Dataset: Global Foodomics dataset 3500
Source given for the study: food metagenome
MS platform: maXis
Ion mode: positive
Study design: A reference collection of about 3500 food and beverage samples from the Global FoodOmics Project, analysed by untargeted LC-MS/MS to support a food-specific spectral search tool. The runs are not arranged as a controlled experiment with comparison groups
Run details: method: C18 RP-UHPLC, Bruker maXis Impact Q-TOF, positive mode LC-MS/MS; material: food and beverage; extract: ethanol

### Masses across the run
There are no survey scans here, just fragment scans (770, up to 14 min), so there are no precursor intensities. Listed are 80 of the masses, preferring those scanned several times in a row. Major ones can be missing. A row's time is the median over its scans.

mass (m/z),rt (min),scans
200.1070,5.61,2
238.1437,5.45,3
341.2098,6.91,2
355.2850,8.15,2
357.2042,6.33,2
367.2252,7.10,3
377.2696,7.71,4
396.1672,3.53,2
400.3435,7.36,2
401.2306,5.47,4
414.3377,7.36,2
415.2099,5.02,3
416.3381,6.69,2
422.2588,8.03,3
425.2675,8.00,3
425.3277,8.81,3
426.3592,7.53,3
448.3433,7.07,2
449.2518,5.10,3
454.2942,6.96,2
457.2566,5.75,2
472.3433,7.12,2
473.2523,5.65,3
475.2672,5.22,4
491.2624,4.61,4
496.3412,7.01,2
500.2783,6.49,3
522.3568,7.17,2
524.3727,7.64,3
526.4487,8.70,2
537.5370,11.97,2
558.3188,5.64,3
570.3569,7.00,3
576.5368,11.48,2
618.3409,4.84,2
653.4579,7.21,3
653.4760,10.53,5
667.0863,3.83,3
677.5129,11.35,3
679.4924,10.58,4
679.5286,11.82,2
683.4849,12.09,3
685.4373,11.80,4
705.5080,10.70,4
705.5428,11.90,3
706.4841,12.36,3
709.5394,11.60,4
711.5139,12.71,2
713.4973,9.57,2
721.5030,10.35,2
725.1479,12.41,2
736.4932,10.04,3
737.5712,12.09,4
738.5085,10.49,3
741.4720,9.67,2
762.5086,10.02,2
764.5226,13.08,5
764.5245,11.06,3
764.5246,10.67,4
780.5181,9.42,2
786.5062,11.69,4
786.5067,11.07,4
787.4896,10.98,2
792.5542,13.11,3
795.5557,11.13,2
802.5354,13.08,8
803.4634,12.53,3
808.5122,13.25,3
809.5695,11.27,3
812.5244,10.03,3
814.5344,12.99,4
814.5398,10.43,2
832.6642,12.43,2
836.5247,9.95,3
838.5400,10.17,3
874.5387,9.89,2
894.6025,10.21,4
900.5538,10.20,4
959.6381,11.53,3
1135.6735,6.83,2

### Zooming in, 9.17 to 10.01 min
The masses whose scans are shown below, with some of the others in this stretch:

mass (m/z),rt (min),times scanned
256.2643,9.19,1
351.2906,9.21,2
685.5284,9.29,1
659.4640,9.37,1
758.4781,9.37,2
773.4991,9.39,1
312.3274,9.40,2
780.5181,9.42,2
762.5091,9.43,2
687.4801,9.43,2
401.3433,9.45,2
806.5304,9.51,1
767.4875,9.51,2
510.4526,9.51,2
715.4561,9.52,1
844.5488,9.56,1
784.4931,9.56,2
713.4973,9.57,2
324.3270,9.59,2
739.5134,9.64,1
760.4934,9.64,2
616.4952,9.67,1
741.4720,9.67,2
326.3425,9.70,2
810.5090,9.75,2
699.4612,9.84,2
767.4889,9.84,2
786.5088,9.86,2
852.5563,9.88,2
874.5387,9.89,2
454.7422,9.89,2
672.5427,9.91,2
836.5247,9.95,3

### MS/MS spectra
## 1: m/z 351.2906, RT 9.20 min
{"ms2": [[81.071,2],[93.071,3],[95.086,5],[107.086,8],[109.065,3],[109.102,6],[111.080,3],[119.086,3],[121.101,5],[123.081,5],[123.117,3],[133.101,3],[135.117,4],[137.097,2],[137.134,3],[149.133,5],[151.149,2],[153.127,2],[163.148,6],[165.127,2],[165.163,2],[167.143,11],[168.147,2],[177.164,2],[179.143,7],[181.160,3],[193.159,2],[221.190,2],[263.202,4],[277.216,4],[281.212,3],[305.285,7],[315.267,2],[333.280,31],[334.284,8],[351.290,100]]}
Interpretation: Tentatively 3,4-Dimethyl-5-pentyl-2-furanundecanoic acid, CCCCCc1oc(CCCCCCCCCCC(=O)O)c(C)c1C or a related isomer (C22H38O3, [M+H]+).
Ranked candidates for C22H38O3 [M+H]+: 3,4-Dimethyl-5-pentyl-2-furanundecanoic acid, CCCCCc1oc(CCCCCCCCCCC(=O)O)c(C)c1C (41%); 11-(5-hexyl-4-methylfuran-2-yl)undecanoic acid, CCCCCCc1oc(CCCCCCCCCCC(=O)O)cc1C (4%); other (55%)
Fragment ions: 93.071 C7H9+; 95.086 C7H11+; 107.086 C8H11+; 109.065 C7H9O+; 109.102 C8H13+; 111.080 C7H11O+; 119.086 C9H11+; 121.101 C9H13+; 123.081 C8H11O+; 123.117 C9H15+; 133.101 C10H13+; 135.117 C10H15+; 137.097 C9H13O+; 137.134 C10H17+; 149.133 C11H17+; 151.149 C11H19+; 153.127 C10H17O+; 163.148 C12H19+; 165.127 C11H17O+; 167.143 C11H19O+; 177.164 C13H21+; 179.143 C12H19O+; 181.160 C12H21O+; 193.159 C13H21O+; 221.190 C15H25O+; 263.202 C17H27O2+; 277.216 C18H29O2+; 281.212 C17H29O3+; 305.285 C21H37O+; 333.280 C22H37O2+; 351.290 C22H39O3+ (precursor)

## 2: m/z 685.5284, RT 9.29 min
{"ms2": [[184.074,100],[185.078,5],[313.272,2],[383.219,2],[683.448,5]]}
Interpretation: The ion is C38H74N2O6P+.

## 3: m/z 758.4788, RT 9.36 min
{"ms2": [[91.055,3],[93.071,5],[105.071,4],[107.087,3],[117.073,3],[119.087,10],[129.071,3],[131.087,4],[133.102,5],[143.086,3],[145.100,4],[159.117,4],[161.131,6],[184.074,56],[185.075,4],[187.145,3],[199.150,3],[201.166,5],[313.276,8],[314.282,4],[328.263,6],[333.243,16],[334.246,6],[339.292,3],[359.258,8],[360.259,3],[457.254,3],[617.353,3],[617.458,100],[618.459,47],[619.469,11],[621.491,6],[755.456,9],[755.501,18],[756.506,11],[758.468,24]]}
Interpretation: Ion formula probably C43H69NO8P+. Likely class: Glycerophospholipids.
Fragment ions: 93.071 C7H9+; 133.102 C10H13+; 159.117 C12H15+; 313.276 C19H37O3+; 333.243 C21H33O3+; 359.258 C23H35O3+; 617.458 C41H61O4+; 621.491 C41H65O4+

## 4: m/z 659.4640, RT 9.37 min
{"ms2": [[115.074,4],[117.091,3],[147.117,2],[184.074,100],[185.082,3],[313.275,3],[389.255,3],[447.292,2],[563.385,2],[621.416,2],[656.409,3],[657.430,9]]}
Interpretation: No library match. Formula candidates: C38H63N2O7+, score 0.49.

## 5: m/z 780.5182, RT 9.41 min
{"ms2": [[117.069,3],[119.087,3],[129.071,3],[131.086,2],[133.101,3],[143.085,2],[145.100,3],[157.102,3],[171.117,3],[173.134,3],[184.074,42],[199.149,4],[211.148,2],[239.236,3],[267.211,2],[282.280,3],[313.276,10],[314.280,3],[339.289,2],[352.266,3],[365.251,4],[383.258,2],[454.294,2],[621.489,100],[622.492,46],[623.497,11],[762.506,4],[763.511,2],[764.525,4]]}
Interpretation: Likely the lipid PE 38:6;O (C43H74NO9P, [M+H]+).
Fragment ions: 313.276 C19H37O3+; 762.506 C43H73NO8P+

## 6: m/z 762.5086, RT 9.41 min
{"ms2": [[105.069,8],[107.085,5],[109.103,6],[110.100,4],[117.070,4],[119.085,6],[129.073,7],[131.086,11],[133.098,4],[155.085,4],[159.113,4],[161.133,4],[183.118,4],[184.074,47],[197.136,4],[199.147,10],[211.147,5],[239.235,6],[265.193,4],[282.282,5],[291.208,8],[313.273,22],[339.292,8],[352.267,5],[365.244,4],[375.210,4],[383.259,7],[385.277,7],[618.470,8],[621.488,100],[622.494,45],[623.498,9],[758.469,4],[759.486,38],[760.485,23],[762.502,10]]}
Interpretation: Comes out with scan 5, and together they fit one molecule, C43H74NO9P, as [M+H]+ there and [M+H-H2O]+ here. That would make the ion C43H73NO8P+.

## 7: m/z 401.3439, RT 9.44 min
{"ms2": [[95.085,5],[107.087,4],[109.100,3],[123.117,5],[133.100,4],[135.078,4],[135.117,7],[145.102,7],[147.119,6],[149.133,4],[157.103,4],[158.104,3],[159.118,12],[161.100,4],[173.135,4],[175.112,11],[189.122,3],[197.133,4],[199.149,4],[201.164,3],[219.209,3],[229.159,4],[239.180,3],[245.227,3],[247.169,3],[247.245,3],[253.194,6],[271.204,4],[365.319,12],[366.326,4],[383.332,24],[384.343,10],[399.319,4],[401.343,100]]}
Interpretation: Likely 7-Oxocholesterol, CC(C)CCCC(C)C1CCC2C3C(=O)C=C4CC(O)CCC4(C)C3CCC12C or a close isomer (C27H44O2, [M+H]+). Likely class: Steroids and steroid derivatives. A better scan would help confirm this.
Ranked candidates for C27H44O2 [M+H]+: 7-Oxocholesterol, CC(C)CCCC(C)C1CCC2C3C(=O)C=C4CC(O)CCC4(C)C3CCC12C (43%); CC(C)CCCC(C)C1CCC2C3C(=O)C=C4CCCC(O)C4(C)C3CCC12C (5%); alfacalcidol, C=C1C(=CC=C2CCCC3(C)C2CCC3C(C)CCCC(C)C)CC(O)CC1O (4%); other (48%)
Fragment ions: 95.085 C7H11+; 123.117 C9H15+; 135.117 C10H15+; 145.102 C11H13+; 149.133 C11H17+; 159.118 C12H15+; 175.112 C12H15O+; 197.133 C15H17+; 199.149 C15H19+; 201.164 C15H21+; 229.159 C16H21O+; 245.227 C18H29+; 383.332 C27H43O+; 401.343 C27H45O2+ (precursor)

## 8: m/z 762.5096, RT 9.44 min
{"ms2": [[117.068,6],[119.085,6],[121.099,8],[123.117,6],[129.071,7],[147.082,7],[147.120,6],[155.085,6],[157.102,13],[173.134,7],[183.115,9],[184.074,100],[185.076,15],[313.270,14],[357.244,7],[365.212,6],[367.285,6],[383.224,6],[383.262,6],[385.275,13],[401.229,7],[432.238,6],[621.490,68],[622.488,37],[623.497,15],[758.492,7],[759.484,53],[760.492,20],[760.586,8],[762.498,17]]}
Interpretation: Elutes with scan 5, and together they fit one molecule, C43H74NO9P, as [M+H]+ there and [M+H-H2O]+ here. That would make the ion C43H73NO8P+.
Fragment ions: 123.117 C9H15+; 129.071 C10H9+; 155.085 C12H11+; 157.102 C12H13+; 173.134 C13H17+; 183.115 C7H20O3P+; 357.244 C23H33O3+; 365.212 C24H29O3+; 367.285 C22H39O4+; 383.224 C24H31O4+; 385.275 C25H37O3+; 401.229 C31H29+; 621.490 C41H65O4+

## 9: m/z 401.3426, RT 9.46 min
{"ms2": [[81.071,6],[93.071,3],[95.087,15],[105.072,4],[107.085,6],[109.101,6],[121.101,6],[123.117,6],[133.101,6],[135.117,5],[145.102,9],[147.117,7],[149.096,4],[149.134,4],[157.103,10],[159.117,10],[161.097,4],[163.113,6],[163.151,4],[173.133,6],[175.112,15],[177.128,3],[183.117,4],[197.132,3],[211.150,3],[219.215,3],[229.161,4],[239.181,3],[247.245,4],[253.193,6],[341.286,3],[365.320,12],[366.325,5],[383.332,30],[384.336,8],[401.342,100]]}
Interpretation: The ion is C27H45O2+. Likely class: Steroids and steroid derivatives.
Ranked candidates for C27H44O2 [M+H]+: 7-Oxocholesterol, CC(C)CCCC(C)C1CCC2C3C(=O)C=C4CC(O)CCC4(C)C3CCC12C (9%); alfacalcidol, C=C1C(=CC=C2CCCC3(C)C2CCC3C(C)CCCC(C)C)CC(O)CC1O (5%); Calcidiol, C=C1CCC(O)CC1=CC=C1CCCC2(C)C1CCC2C(C)CCCC(C)(C)O (4%); other (82%)
Fragment ions: 109.101 C8H13+; 121.101 C9H13+; 123.117 C9H15+; 133.101 C10H13+; 135.117 C10H15+; 145.102 C11H13+; 147.117 C11H15+; 149.096 C10H13O+; 159.117 C12H15+; 161.097 C11H13O+; 163.113 C11H15O+; 173.133 C13H17+; 175.112 C12H15O+; 177.128 C12H17O+; 183.117 C14H15+; 341.286 C24H37O+; 365.320 C27H41+; 383.332 C27H43O+; 401.342 C27H45O2+ (precursor)

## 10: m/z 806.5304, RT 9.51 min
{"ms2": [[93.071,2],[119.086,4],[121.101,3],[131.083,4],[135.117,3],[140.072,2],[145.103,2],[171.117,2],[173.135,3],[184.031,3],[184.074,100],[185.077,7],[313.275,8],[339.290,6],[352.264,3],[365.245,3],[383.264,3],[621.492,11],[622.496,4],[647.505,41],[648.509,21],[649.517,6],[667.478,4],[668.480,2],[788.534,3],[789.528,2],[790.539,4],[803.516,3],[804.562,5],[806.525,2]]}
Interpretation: Ion formula probably C45H77NO9P+.
Fragment ions: 313.275 C19H37O3+; 339.290 C21H39O3+

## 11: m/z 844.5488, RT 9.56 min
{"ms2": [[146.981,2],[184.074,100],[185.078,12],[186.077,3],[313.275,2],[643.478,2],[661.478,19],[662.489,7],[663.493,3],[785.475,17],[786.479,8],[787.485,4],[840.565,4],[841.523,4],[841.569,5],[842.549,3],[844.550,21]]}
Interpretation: Ion formula probably C46H80NNaO9P+. This ion alone may not settle the call.
Fragment ions: 662.489 C37H70NNaO5P+; 785.475 C43H71NaO9P+

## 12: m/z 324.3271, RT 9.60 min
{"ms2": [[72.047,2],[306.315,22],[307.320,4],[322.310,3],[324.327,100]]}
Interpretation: Ion C21H42NO+, likely [M+H]+ of C21H41NO; structure open.
Fragment ions: 306.315 C21H40N+; 324.327 C21H42NO+ (precursor)

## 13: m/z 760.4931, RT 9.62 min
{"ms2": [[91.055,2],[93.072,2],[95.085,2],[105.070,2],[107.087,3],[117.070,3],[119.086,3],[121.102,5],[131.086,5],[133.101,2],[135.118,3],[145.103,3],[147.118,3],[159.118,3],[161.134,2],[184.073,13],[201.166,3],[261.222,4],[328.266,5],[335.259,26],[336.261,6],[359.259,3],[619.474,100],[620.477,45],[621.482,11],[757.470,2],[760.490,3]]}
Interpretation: The ion is C43H71NO8P+. Likely class: Glycerophospholipids.
Fragment ions: 121.102 C9H13+; 131.086 C10H11+; 261.222 C18H29O+; 328.266 C22H34NO+; 335.259 C21H35O3+; 619.474 C41H63O4+; 760.490 C43H71NO8P+ (precursor)

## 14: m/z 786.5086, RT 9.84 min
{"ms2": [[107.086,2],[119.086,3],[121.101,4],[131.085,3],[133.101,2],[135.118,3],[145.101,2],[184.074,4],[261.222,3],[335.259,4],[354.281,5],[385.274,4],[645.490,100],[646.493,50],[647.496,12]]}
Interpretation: Lipid: PE 40:9 (C45H72NO8P, [M+H]+).
Fragment ions: 121.101 C9H13+; 335.259 C21H35O3+; 354.281 C24H36NO+; 645.490 C43H65O4+

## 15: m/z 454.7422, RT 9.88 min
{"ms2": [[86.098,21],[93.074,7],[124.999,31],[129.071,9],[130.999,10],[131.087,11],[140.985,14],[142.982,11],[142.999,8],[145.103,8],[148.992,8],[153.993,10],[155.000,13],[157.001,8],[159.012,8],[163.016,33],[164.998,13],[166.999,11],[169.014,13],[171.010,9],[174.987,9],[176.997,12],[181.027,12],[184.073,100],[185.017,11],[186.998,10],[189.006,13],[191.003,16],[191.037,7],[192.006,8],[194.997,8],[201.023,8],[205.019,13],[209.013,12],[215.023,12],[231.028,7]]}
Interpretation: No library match. No confident formula. Fragments with one fitting formula: 131.087 C10H11+.

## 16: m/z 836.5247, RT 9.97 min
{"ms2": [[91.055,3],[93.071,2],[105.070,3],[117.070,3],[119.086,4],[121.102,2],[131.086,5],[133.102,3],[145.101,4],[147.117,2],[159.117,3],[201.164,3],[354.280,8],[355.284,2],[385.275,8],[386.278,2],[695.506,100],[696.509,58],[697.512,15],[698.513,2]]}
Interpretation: [M+H]+ of PE 44:12, C49H74NO8P (rule-based lipid annotation).
Fragment ions: 131.086 C10H11+; 354.280 C24H36NO+; 385.275 C25H37O3+; 695.506 C47H67O4+

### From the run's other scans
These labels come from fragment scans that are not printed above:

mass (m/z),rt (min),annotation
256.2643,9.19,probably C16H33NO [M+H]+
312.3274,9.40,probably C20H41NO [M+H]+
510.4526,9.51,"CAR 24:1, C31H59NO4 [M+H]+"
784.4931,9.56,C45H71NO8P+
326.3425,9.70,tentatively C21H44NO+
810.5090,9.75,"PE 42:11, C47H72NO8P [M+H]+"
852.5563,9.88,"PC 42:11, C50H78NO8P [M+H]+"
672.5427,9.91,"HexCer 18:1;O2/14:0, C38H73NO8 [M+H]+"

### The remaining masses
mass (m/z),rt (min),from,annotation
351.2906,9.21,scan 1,"tentatively 3,4-Dimethyl-5-pentyl-2-furanundecanoic acid or an isomer, C22H38O3 [M+H]+"
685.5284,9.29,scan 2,C38H74N2O6P+
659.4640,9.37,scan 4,unassigned
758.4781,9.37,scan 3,tentatively C43H69NO8P+
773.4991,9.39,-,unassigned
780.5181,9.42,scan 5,"likely PE 38:6;O, C43H74NO9P [M+H]+"
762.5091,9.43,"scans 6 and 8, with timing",probably [M+H-H2O]+ of the molecule that gives 780.5181 (likely PE 38:6;O)
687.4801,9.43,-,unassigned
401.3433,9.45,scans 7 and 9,"likely 7-Oxocholesterol or an isomer, C27H44O2 [M+H]+"
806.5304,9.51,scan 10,tentatively C45H77NO9P+
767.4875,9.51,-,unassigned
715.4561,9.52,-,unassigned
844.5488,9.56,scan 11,tentatively C46H80NNaO9P+
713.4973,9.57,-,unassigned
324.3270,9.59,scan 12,probably C21H41NO [M+H]+
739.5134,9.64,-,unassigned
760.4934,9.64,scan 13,C43H71NO8P+
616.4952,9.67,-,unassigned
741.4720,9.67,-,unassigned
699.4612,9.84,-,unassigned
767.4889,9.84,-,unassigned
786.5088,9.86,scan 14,"PE 40:9, C45H72NO8P [M+H]+"
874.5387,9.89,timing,probably [M+Na]+ of the molecule that gives 852.5563 (PC 42:11)
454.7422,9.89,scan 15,unassigned
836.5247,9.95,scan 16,"PE 44:12, C49H74NO8P [M+H]+"

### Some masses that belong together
- At 9.42 min, 2 masses probably come from one molecule, likely PE 38:6;O (C43H74NO9P): 780.5181 [M+H]+ and 762.5091 [M+H-H2O]+.
- At 9.88 min, 2 masses probably come from one molecule, PC 42:11 (C50H78NO8P): 852.5563 [M+H]+ and 874.5387 [M+Na]+.